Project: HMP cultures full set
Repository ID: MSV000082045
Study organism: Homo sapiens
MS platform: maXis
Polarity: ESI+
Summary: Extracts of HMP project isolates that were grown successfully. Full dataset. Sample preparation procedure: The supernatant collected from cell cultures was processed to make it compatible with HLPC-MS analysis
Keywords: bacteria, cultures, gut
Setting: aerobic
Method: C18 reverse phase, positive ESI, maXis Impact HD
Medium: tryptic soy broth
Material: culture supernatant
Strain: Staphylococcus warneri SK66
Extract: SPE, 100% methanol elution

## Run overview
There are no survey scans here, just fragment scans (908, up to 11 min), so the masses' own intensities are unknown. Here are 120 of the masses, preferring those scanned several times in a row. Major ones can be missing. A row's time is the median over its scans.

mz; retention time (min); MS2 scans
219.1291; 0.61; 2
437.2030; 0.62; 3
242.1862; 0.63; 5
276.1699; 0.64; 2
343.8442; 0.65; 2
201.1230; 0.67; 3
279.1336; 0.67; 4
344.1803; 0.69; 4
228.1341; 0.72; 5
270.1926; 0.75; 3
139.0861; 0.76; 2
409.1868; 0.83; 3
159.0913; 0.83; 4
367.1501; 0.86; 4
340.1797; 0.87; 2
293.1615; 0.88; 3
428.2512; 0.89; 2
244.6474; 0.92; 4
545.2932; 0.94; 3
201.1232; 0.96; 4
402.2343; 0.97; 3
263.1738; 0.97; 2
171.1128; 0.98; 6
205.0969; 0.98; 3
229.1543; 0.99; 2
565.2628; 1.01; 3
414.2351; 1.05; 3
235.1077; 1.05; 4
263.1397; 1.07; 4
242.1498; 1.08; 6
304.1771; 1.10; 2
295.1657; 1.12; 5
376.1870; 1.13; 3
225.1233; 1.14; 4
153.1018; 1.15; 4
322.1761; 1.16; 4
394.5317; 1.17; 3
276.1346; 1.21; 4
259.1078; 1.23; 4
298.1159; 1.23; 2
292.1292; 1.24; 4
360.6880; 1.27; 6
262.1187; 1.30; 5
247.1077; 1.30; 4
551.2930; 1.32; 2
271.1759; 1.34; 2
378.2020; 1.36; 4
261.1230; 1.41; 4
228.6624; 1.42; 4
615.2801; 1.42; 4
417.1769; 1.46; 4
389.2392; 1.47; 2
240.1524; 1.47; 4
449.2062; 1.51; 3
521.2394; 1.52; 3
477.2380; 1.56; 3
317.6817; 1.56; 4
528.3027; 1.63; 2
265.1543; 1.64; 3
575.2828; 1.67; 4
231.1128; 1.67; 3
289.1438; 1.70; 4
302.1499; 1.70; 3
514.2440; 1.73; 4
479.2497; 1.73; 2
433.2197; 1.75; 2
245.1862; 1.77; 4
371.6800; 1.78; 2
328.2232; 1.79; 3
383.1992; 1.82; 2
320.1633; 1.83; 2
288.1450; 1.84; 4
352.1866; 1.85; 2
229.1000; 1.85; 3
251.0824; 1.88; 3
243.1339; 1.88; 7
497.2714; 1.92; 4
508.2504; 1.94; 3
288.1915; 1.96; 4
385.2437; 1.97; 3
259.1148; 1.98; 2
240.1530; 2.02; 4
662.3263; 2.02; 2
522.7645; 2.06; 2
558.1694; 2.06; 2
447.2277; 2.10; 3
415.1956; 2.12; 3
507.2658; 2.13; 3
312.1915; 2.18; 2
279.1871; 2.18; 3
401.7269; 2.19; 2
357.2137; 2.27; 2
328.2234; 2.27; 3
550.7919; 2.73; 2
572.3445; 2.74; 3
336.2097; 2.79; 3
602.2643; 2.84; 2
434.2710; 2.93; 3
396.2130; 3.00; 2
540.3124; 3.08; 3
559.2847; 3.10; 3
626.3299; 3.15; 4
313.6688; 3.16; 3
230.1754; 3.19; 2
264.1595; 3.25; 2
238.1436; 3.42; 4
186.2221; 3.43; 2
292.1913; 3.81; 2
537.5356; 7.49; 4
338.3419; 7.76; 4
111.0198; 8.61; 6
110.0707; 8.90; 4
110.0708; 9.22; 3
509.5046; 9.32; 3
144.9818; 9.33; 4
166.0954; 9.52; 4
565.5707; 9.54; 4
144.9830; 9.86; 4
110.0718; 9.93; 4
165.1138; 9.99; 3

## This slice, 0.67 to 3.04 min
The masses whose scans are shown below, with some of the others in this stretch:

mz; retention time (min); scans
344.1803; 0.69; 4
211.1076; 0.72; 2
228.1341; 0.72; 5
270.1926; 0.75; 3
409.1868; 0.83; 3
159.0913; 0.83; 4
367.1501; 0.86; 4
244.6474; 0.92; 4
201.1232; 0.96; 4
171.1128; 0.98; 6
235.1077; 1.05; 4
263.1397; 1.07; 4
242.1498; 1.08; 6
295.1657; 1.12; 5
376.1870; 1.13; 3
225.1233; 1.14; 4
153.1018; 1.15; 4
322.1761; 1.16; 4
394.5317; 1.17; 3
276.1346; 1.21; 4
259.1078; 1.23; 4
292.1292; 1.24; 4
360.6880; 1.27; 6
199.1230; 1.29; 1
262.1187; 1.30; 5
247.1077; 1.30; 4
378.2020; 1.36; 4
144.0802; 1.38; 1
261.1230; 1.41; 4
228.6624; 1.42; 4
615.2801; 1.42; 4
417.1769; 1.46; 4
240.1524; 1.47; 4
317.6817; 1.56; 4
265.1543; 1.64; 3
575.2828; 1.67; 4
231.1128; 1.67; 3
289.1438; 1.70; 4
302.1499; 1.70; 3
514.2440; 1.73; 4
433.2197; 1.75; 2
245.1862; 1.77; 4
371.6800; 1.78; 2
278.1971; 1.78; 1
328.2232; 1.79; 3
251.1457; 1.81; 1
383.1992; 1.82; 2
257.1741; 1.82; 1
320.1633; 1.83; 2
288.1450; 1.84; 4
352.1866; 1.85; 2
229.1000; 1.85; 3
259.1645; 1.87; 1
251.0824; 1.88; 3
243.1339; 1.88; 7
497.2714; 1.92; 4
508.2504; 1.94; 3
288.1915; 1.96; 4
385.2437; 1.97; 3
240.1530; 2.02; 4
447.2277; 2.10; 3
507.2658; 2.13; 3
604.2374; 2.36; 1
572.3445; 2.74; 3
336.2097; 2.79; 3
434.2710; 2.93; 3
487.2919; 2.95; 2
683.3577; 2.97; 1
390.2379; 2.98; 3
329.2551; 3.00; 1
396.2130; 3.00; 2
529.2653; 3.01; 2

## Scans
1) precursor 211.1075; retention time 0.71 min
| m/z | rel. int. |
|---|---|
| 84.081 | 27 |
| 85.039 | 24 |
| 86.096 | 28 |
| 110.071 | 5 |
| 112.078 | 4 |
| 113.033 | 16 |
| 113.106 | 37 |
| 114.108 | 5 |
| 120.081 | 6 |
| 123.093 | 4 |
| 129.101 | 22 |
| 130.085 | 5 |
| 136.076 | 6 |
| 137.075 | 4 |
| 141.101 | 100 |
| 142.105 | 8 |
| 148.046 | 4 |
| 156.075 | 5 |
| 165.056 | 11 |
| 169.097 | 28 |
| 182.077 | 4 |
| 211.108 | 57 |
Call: Composition C10H15N2O3+; not identified further.
Possible structures for C10H14N2O3 [M+H]+ (probability):
  0.15 1-acetyl-3-(2-methylpropylidene)piperazine-2,5-dione, CC(=O)N1CC(=O)NC(=CC(C)C)C1=O
  0.85 something else
Assigned peaks:
  84.081 C5H10N+
  85.039 C3H5N2O+
  86.096 C5H12N+
  113.033 C4H5N2O2+ loss of C6H10O
  113.106 C6H13N2+ loss of C4H2O3
  129.101 C6H13N2O+ loss of C4H2O2
  130.085 C6H12NO2+ loss of C4H3NO
  136.076 C8H10NO+ loss of C2H5NO2
  141.101 C7H13N2O+ loss of C3H2O2
  169.097 C8H13N2O2+ loss of C2H2O
  211.108 precursor

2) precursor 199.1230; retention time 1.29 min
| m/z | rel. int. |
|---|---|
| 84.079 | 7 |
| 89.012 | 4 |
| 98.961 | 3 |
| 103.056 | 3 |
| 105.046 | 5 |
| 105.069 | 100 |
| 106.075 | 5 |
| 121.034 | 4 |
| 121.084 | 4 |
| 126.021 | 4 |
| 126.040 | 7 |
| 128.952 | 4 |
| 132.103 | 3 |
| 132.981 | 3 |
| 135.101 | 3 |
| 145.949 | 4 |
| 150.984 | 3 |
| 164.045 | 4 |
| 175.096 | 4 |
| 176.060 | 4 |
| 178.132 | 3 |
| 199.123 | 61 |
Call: Likely formula C13H14N2 ([M+H]+, ion C13H15N2+).
Possible structures for C13H14N2 [M+H]+ (probability):
  0.05 1-[(3-methylphenyl)methyl]pyridin-4-imine, Cc1cccc(Cn2ccc(=N)cc2)c1
  0.04 1-[(2-methylphenyl)methyl]pyridin-4-imine, Cc1ccccc1Cn1ccc(=N)cc1
  0.03 N-(2-ethylphenyl)-1-(1H-pyrrol-2-yl)methanimine, CCc1ccccc1N=Cc1ccc[nH]1
  0.88 something else
Assigned peaks:
  105.069 C8H9+ loss of C5H6N2
  199.123 precursor

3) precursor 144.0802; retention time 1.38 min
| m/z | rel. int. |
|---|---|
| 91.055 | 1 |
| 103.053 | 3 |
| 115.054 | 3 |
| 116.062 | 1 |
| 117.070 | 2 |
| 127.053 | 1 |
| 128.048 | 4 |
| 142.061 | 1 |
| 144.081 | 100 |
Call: Tentative: 2-Methylquinoline (C10H9N, [M+H]+), Cc1ccc2ccccc2n1, or a close isomer.
Assigned peaks:
  91.055 C7H7+ loss of C3H3N
  103.053 C8H7+ loss of C2H3N
  115.054 C9H7+ loss of CH3N
  117.070 C9H9+ loss of HCN
  127.053 C10H7+ loss of NH3
  128.048 C9H6N+ loss of CH4
  144.081 precursor

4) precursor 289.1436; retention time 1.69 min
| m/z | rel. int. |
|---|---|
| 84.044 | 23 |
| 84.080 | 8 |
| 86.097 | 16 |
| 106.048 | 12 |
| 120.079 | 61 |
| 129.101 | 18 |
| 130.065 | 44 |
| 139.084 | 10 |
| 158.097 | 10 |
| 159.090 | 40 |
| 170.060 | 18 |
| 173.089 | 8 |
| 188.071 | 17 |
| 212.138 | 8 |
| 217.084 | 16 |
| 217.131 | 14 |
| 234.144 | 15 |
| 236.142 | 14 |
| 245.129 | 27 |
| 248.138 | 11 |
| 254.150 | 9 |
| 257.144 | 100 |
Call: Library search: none. No formula scored well. Fragments with one fitting formula: 130.065 C9H8N+, 86.097 C5H12N+, 84.080 C5H10N+, 84.044 C4H6NO+.

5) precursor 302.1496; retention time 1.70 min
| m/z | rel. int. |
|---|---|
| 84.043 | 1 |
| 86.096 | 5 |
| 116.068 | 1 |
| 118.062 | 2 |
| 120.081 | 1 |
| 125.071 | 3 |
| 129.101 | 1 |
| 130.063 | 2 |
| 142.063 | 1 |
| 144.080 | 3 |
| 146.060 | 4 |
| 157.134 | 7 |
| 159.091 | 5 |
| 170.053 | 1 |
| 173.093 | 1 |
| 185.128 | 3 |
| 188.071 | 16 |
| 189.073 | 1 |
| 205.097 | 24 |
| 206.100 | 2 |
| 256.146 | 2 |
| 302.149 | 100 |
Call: [M+H]+ of C16H19N3O3; a weak lead is prolyltryptophan, O=C(O)C(Cc1c[nH]c2ccccc12)NC(=O)C1CCCN1 or something close to it. Class: Carboxylic acids and derivatives.
Possible structures for C16H19N3O3 [M+H]+ (probability):
  0.41 prolyltryptophan, O=C(O)C(Cc1c[nH]c2ccccc12)NC(=O)C1CCCN1
  0.59 something else
Assigned peaks:
  86.096 C5H12N+
  125.071 C6H9N2O+
  129.101 C6H13N2O+
  144.080 C10H10N+
  146.060 C9H8NO+
  159.091 C10H11N2+
  188.071 C11H10NO2+
  205.097 C11H13N2O2+ loss of C5H7NO
  256.146 C15H18N3O+ loss of CH2O2
  302.149 precursor

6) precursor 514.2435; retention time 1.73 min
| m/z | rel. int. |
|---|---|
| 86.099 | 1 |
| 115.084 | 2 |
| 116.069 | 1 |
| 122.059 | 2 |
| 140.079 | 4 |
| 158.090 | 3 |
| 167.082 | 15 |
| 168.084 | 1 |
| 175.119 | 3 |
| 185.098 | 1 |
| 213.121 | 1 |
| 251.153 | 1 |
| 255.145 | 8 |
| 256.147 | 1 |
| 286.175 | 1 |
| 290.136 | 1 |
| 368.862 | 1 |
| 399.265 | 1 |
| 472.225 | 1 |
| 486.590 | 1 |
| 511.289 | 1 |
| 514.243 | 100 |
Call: Likely formula C21H35N7O6S ([M+H]+, ion C21H36N7O6S+). This scan alone may not settle the call.
Assigned peaks:
  122.059 C7H8NO+
  167.082 C8H11N2O2+
  175.119 C6H15N4O2+
  255.145 C11H19N4O3+

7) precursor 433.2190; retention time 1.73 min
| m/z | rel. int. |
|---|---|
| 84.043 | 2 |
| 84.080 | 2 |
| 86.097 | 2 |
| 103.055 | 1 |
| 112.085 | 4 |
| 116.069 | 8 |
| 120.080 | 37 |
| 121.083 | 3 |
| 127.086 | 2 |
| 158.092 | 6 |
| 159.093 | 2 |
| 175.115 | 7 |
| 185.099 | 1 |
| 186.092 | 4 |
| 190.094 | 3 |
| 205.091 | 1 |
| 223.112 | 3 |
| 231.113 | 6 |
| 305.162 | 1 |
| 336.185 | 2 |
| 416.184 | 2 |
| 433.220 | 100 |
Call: [M+H]+ of C20H28N6O5; a weak lead is PyroGlu-Phe-Arg, NC(N)=NCCCC(NC(=O)C(Cc1ccccc1)NC(=O)C1CCC(=O)N1)C(=O)O or something close to it. This scan alone may not settle the call.
Assigned peaks:
  84.080 C5H10N+
  86.097 C5H12N+
  127.086 C6H11N2O+
  158.092 C6H12N3O2+
  186.092 C12H12NO+
  190.094 C5H12N5O3+
  223.112 C16H15O+
  231.113 C13H15N2O2+
  433.220 precursor

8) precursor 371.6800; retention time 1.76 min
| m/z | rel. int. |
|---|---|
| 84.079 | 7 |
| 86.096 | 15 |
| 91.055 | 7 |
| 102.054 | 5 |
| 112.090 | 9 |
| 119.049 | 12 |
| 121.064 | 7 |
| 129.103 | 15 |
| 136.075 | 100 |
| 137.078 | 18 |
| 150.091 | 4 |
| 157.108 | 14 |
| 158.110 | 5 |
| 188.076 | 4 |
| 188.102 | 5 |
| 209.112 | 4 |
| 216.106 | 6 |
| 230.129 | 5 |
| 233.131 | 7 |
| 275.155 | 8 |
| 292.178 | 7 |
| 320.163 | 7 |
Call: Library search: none. No formula scored well. Fragments with one fitting formula: 129.103 C6H13N2O+, 91.055 C7H7+, 86.096 C5H12N+.

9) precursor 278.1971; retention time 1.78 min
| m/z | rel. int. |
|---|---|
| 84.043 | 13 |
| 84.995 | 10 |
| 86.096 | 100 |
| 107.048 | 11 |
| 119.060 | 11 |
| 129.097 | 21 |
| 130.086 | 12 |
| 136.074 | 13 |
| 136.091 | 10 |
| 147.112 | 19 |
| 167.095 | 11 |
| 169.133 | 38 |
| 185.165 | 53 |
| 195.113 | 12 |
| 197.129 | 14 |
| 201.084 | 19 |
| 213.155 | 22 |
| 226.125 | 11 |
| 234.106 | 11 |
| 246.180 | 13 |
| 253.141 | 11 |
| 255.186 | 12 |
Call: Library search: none. No formula scored well. Fragments with one fitting formula: 119.060 C7H7N2+, 86.096 C5H12N+.

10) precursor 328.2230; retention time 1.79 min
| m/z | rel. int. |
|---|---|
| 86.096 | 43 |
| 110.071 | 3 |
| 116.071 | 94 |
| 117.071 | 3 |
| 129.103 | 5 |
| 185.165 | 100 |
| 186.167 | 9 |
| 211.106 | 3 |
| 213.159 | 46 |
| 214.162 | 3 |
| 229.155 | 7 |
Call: Likely formula C16H29N3O4 ([M+H]+, ion C16H30N3O4+).
Possible structures for C16H29N3O4 [M+H]+ (probability):
  0.10 Ile-Val-Pro, CCC(C)C(N)C(=O)NC(C(=O)N1CCCC1C(=O)O)C(C)C
  0.08 Val-Ile-Pro, CCC(C)C(NC(=O)C(N)C(C)C)C(=O)N1CCCC1C(=O)O
  0.06 Leu-Val-Pro, CC(C)CC(N)C(=O)NC(C(=O)N1CCCC1C(=O)O)C(C)C
  0.04 Val-Leu-Pro, CC(C)CC(NC(=O)C(N)C(C)C)C(=O)N1CCCC1C(=O)O
  0.72 something else
Assigned peaks:
  86.096 C5H12N+
  116.071 C5H10NO2+
  185.165 C10H21N2O+
  213.159 C11H21N2O2+
  229.155 C11H21N2O3+ loss of C5H9NO

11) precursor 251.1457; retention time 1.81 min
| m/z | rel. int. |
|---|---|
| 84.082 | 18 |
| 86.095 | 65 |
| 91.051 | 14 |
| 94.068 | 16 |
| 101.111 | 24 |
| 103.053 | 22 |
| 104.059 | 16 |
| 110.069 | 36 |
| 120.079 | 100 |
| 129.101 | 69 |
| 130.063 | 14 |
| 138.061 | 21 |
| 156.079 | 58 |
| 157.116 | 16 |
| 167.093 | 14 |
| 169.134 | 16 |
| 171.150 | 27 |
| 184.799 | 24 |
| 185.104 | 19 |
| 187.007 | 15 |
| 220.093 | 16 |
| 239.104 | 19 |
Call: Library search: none. No formula scored well. Fragments with one fitting formula: 86.095 C5H12N+.

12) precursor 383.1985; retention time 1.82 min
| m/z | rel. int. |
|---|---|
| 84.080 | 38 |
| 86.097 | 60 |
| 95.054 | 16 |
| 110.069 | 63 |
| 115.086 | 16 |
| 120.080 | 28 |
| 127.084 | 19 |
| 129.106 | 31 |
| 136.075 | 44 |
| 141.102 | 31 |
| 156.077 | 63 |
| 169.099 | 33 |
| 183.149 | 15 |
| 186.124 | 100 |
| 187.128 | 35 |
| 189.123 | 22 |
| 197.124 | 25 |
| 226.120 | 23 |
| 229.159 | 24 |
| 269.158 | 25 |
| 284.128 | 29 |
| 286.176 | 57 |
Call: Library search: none. No formula scored well. Fragments with one fitting formula: 115.086 C5H11N2O+, 86.097 C5H12N+, 84.080 C5H10N+.

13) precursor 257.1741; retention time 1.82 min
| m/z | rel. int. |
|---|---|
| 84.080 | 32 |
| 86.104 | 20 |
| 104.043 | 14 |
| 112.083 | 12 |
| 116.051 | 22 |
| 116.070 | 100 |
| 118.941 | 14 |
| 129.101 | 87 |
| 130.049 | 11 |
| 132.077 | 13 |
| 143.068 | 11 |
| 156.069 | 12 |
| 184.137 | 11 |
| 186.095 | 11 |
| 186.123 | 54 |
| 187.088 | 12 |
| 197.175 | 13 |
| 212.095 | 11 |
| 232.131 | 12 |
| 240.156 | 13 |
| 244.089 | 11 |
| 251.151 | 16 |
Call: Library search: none. No formula scored well. Fragments with one fitting formula: 84.080 C5H10N+.

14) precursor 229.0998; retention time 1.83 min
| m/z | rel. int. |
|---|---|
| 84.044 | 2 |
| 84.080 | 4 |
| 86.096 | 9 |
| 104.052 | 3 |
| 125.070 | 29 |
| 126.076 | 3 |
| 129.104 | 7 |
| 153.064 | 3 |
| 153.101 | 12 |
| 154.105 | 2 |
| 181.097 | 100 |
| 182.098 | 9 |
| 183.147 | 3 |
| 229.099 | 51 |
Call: [M+H]+ of C10H16N2O2S; a weak lead is cyclo(methionylpropyl), CSCCC1NC(=O)C2CCCN2C1=O or something close to it.
Assigned peaks:
  84.080 C5H10N+
  86.096 C5H12N+
  125.070 C6H9N2O+
  153.101 C8H13N2O+ loss of C2H4OS
  181.097 C9H13N2O2+ loss of CH4S
  229.099 precursor

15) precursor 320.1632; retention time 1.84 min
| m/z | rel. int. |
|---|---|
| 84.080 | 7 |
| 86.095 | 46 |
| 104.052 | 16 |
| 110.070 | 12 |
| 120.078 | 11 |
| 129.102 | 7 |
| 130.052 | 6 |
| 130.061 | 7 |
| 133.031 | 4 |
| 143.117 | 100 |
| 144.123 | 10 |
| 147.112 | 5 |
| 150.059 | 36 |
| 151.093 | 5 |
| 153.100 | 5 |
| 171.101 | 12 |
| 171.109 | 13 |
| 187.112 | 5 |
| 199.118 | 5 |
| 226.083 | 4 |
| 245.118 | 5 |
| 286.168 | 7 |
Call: Likely formula C13H25N3O4S ([M+H]+, ion C13H26N3O4S+). This scan alone may not settle the call.
Assigned peaks:
  84.080 C5H10N+
  86.095 C5H12N+
  104.052 C4H10NS+
  110.070 C5H8N3+
  129.102 C6H13N2O+
  130.061 C4H8N3O2+
  133.031 C5H9O2S+
  143.117 C7H15N2O+
  147.112 C6H15N2O2+
  150.059 C5H12NO2S+
  171.101 C9H15O3+

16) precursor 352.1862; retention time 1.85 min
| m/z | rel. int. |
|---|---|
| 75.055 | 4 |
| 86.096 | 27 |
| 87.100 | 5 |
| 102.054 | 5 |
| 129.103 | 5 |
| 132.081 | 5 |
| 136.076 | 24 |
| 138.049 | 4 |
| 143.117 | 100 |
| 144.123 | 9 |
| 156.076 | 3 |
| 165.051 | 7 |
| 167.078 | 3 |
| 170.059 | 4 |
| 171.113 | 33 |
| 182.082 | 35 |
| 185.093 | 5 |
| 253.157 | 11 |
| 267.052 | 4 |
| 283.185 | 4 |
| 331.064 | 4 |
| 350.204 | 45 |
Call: [M+H]+ of C17H25N3O5; a weak lead is Gly-Leu-Tyr, CC(C)CC(NC(=O)CN)C(=O)NC(Cc1ccc(O)cc1)C(=O)O or something close to it.
Possible structures for C17H25N3O5 [M+H]+ (probability):
  0.29 Gly-Leu-Tyr, CC(C)CC(NC(=O)CN)C(=O)NC(Cc1ccc(O)cc1)C(=O)O
  0.16 Gly-Ile-Tyr, CCC(C)C(NC(=O)CN)C(=O)NC(Cc1ccc(O)cc1)C(=O)O
  0.55 something else
Assigned peaks:
  86.096 C5H12N+
  102.054 C4H8NO2+
  129.103 C6H13N2O+
  132.081 C9H10N+
  136.076 C8H10NO+
  143.117 C7H15N2O+
  165.051 C4H9N2O5+
  171.113 C8H15N2O2+
  182.082 C9H12NO3+
  185.093 C8H13N2O3+
  253.157 C16H19N3+•

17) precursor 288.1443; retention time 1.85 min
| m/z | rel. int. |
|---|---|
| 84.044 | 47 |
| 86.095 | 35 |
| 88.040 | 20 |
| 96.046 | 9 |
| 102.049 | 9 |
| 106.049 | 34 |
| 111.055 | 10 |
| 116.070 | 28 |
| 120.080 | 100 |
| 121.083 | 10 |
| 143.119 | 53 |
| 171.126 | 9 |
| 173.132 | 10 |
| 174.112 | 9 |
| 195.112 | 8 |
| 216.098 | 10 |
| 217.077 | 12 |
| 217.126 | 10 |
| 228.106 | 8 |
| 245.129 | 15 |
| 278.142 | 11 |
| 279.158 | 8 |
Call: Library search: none. No formula scored well. Fragments with one fitting formula: 116.070 C5H10NO2+, 111.055 C5H7N2O+, 106.049 C3H8NO3+, 88.040 C3H6NO2+, 86.095 C5H12N+, 84.044 C4H6NO+.

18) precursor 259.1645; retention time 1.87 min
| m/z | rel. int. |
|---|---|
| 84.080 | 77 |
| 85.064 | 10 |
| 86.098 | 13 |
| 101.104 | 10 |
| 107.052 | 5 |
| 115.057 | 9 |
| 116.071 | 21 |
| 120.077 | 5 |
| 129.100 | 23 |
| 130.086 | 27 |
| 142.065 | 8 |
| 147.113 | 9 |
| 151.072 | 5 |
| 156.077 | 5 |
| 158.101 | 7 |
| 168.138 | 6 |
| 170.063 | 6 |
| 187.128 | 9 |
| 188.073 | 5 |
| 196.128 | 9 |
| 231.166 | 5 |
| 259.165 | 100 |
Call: Likely formula C12H22N2O4 ([M+H]+, ion C12H23N2O4+).
Possible structures for C12H22N2O4 [M+H]+ (probability):
  0.14 N6-Cyclopentyloxycarbon-yl-lysine (Cyc), NC(CCCCNC(=O)OC1CCCC1)C(=O)O
  0.86 something else
Assigned peaks:
  84.080 C5H10N+
  85.064 C5H9O+
  116.071 C5H10NO2+
  130.086 C6H12NO2+
  142.065 C10H8N+
  147.113 C6H15N2O2+
  151.072 C4H11N2O4+
  168.138 C10H18NO+ loss of C2H5NO3
  259.165 precursor

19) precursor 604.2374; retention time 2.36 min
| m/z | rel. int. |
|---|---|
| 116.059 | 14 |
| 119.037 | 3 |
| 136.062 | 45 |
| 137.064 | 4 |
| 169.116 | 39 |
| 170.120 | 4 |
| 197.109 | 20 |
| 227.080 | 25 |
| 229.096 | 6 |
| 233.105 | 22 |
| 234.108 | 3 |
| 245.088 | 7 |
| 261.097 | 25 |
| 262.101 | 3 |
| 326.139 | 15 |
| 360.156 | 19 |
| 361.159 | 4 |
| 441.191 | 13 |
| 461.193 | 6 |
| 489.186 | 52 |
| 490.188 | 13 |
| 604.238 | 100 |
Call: Best formula C30H28F3N9O2 as [M+H]+; not identified further.

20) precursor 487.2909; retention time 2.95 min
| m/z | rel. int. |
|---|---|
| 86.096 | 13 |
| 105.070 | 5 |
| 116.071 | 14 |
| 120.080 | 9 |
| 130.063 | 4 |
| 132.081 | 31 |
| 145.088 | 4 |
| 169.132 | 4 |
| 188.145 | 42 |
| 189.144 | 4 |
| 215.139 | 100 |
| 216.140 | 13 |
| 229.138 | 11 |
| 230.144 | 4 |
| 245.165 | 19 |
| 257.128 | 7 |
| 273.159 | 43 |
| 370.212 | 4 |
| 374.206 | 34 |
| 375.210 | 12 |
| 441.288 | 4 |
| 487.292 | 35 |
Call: Likely formula C26H38N4O5 ([M+H]+, ion C26H39N4O5+).
Assigned peaks:
  86.096 C5H12N+
  105.070 C8H9+
  116.071 C5H10NO2+
  132.081 C9H10N+
  215.139 C10H19N2O3+
  245.165 C15H21N2O+
  257.128 C15H17N2O2+
  273.159 C16H21N2O2+
  370.212 C21H28N3O3+
  374.206 C20H28N3O4+
  441.288 C25H37N4O3+ loss of CH2O2
  487.292 precursor

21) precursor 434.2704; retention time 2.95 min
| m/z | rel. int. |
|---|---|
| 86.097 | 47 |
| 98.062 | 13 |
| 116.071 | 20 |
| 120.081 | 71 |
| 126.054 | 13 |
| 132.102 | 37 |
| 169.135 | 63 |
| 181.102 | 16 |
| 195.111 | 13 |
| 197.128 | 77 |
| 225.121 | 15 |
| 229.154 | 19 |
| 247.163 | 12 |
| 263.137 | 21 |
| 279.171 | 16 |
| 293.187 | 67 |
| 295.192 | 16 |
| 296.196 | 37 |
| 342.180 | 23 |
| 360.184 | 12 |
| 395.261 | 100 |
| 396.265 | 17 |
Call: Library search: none. No formula scored well. Fragments with one fitting formula: 132.102 C6H14NO2+, 116.071 C5H10NO2+, 86.097 C5H12N+.

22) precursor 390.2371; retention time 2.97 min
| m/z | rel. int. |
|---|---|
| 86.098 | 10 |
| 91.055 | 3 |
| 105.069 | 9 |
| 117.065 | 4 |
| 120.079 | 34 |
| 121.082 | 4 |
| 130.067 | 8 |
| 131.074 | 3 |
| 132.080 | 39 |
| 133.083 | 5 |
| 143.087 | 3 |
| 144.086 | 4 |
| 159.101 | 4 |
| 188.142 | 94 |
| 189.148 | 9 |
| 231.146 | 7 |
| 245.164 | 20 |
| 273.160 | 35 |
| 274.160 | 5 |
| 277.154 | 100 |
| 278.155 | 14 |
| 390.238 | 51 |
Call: Best ion formula, uncertain: C21H32N3O4+.
Assigned peaks:
  105.069 C8H9+
  132.080 C9H10N+
  188.142 C13H18N+
  245.164 C15H21N2O+
  273.160 C16H21N2O2+
  274.160 C20H20N+
  277.154 C15H21N2O3+
  390.238 precursor

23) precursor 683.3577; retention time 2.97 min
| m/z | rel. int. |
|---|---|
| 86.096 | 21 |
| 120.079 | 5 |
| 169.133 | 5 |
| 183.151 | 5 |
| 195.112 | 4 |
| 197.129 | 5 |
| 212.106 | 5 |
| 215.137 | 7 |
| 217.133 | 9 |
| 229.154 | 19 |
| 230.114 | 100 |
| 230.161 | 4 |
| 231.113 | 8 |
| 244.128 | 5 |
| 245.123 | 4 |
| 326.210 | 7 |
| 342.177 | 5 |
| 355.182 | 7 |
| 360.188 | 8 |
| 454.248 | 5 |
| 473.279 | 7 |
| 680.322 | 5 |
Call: Likely formula C31H50N6O11 ([M+H]+, ion C31H51N6O11+). This scan alone may not settle the call.
Assigned peaks:
  86.096 C5H12N+
  169.133 C9H17N2O+
  195.112 C10H15N2O2+
  197.129 C10H17N2O2+
  212.106 C14H14NO+
  215.137 C10H19N2O3+
  217.133 C13H17N2O+
  229.154 C11H21N2O3+
  230.114 C9H16N3O4+
  231.113 C13H15N2O2+
  244.128 C10H18N3O4+
  245.123 C9H17N4O4+
  326.210 C21H28NO2+
  454.248 C17H36N5O9+

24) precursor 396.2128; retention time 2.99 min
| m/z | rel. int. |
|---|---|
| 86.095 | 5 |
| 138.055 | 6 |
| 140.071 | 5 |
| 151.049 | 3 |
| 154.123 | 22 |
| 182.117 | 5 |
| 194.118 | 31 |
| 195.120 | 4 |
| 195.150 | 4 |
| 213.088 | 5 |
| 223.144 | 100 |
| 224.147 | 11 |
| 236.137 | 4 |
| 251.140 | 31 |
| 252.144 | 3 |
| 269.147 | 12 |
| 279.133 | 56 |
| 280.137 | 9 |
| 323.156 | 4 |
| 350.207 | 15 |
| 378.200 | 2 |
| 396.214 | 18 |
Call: Likely formula C19H29N3O6 ([M+H]+, ion C19H30N3O6+).
Assigned peaks:
  86.095 C5H12N+
  138.055 C7H8NO2+
  140.071 C7H10NO2+
  154.123 C9H16NO+
  182.117 C10H16NO2+
  194.118 C11H16NO2+
  195.150 C11H19N2O+
  213.088 C9H13N2O4+
  223.144 C12H19N2O2+
  251.140 C13H19N2O3+
  269.147 C13H21N2O4+
  279.133 C14H19N2O4+
  350.207 C18H28N3O4+ loss of CH2O2
  396.214 precursor

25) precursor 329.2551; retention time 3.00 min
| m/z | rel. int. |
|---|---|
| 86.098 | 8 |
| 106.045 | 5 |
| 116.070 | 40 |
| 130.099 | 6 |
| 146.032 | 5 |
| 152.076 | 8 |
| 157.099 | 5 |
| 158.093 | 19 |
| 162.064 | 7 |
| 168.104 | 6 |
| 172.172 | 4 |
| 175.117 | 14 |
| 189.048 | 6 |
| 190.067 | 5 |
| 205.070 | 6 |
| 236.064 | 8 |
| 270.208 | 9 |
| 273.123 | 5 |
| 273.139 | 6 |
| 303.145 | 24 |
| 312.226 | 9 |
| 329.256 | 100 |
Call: Likely formula C16H32N4O3 ([M+H]+, ion C16H33N4O3+).

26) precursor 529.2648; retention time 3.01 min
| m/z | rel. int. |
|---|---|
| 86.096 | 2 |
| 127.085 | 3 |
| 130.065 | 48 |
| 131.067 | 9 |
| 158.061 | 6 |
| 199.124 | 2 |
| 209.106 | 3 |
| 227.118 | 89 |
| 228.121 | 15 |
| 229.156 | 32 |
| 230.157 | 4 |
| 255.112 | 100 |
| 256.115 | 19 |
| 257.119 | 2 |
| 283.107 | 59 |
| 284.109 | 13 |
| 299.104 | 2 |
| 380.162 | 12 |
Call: Best ion formula, uncertain: C27H37N4O7+. Another ion of the same compound would help confirm this.
Assigned peaks:
  130.065 C9H8N+
  158.061 C10H8NO+
  227.118 C14H15N2O+
  255.112 C15H15N2O2+
  283.107 C16H15N2O3+

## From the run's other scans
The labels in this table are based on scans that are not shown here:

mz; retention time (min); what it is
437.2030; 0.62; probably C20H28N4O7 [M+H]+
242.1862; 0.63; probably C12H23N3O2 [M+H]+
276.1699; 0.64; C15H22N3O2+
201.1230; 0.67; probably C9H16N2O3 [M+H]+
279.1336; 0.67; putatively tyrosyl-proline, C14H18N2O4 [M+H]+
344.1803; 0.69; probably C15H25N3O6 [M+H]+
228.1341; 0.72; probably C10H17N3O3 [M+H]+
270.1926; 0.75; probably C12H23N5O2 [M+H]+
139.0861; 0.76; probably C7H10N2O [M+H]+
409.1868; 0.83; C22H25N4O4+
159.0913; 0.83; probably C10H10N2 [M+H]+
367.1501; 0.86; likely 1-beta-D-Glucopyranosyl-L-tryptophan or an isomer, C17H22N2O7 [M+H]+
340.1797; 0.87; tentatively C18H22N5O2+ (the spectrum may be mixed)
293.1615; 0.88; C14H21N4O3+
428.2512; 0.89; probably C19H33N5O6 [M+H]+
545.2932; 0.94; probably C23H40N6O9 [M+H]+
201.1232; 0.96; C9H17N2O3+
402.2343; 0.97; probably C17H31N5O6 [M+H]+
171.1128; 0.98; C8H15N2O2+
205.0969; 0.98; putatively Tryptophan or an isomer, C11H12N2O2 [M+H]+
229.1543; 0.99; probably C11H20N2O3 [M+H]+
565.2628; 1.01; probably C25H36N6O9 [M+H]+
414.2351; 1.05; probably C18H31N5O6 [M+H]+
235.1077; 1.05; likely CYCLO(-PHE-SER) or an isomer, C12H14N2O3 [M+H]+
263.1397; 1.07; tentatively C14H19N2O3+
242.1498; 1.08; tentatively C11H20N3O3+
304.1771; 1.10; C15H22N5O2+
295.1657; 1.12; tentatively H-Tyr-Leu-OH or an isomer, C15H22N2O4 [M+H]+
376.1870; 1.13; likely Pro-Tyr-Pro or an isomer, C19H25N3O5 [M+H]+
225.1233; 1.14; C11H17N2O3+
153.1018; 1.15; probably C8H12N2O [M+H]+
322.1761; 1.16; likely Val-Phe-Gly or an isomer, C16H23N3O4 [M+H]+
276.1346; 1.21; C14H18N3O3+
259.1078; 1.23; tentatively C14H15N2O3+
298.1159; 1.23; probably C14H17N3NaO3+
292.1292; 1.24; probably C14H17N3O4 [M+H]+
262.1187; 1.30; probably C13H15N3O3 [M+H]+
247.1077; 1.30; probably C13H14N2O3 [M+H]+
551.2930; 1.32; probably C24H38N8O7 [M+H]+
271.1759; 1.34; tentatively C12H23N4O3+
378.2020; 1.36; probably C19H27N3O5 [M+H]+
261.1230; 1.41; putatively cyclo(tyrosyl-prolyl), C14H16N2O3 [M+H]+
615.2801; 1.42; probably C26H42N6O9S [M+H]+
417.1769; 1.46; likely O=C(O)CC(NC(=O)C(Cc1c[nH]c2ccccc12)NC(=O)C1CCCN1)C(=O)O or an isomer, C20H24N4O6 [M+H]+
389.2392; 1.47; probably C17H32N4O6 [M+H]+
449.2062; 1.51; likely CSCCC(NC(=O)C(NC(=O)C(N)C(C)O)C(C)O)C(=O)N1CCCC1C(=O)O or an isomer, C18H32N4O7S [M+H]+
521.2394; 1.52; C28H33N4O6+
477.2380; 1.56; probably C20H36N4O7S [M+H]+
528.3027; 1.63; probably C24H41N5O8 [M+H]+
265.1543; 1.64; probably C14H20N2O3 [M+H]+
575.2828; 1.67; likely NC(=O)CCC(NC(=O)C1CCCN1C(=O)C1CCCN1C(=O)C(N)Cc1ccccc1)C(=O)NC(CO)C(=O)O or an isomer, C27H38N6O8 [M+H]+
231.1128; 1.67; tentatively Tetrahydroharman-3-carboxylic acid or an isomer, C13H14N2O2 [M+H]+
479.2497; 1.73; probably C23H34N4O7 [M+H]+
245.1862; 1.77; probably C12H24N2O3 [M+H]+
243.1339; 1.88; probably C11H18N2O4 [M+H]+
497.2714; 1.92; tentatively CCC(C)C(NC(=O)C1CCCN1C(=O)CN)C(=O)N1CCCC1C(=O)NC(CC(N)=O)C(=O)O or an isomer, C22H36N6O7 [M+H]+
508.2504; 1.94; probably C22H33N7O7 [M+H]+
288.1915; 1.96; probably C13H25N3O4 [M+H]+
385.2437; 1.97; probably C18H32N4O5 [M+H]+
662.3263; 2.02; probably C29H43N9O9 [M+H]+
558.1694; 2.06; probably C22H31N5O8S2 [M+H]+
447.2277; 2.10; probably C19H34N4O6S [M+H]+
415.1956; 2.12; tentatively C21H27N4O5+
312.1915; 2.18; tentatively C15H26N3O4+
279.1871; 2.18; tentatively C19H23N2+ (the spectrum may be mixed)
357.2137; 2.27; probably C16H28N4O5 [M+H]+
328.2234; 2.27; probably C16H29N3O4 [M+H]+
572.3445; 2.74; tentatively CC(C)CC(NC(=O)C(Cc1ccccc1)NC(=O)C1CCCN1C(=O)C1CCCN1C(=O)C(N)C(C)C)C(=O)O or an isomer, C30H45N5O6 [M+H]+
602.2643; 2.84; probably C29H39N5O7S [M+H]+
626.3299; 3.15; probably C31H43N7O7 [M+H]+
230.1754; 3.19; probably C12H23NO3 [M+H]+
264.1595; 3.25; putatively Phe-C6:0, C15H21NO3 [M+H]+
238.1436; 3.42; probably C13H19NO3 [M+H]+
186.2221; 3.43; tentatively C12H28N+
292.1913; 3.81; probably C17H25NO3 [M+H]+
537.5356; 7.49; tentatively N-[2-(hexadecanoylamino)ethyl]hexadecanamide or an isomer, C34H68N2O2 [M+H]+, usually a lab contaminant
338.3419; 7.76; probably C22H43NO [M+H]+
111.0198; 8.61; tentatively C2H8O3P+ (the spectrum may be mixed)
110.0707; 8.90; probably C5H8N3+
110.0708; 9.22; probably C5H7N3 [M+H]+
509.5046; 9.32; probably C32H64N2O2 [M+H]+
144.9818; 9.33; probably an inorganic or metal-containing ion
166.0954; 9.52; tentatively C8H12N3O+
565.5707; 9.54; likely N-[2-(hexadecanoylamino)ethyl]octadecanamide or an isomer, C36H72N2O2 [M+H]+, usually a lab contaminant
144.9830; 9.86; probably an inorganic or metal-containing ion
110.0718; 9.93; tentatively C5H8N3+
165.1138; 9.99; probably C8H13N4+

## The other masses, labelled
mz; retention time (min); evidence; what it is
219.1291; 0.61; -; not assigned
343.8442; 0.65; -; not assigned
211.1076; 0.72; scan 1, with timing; probably [M+H-NH3]+ of the molecule that gives 228.1341 (C10H17N3O3)
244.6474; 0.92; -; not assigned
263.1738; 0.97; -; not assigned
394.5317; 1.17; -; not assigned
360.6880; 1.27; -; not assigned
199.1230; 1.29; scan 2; probably C13H14N2 [M+H]+
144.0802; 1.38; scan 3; tentatively 2-Methylquinoline or an isomer, C10H9N [M+H]+
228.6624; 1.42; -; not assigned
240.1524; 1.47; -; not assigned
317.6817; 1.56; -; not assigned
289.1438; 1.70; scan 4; not assigned
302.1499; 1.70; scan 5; tentatively prolyltryptophan or an isomer, C16H19N3O3 [M+H]+
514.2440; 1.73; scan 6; probably C21H35N7O6S [M+H]+
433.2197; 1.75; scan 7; tentatively PyroGlu-Phe-Arg or an isomer, C20H28N6O5 [M+H]+
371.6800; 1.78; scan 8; not assigned
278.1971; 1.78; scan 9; not assigned
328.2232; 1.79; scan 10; probably C16H29N3O4 [M+H]+
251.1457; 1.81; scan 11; not assigned
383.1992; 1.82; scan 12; not assigned
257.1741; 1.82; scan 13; not assigned
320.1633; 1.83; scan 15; probably C13H25N3O4S [M+H]+
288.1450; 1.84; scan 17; not assigned
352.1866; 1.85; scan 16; tentatively Gly-Leu-Tyr or an isomer, C17H25N3O5 [M+H]+
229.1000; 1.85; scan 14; tentatively cyclo(methionylpropyl) or an isomer, C10H16N2O2S [M+H]+
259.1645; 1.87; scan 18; probably C12H22N2O4 [M+H]+
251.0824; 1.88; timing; probably [M+Na]+ of the molecule that gives 229.1000 (tentatively cyclo(methionylpropyl) or an isomer)
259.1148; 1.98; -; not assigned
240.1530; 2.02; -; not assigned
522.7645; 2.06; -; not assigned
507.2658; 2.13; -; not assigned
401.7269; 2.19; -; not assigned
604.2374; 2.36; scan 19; probably C30H28F3N9O2 [M+H]+
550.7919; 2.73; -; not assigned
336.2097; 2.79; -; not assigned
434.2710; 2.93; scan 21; not assigned
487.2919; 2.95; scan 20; probably C26H38N4O5 [M+H]+
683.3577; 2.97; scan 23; probably C31H50N6O11 [M+H]+
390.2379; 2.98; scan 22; tentatively C21H32N3O4+
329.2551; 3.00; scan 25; probably C16H32N4O3 [M+H]+
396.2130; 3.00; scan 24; probably C19H29N3O6 [M+H]+
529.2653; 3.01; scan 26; tentatively C27H37N4O7+
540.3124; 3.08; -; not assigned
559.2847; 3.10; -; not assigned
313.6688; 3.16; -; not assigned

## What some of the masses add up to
- At 0.72 min, 2 masses probably come from one molecule, C10H17N3O3: 228.1341 [M+H]+ and 211.1076 [M+H-NH3]+.
- At 1.85 min, 2 masses probably come from one molecule, tentatively cyclo(methionylpropyl) or an isomer (C10H16N2O2S): 229.1000 [M+H]+ and 251.0824 [M+Na]+.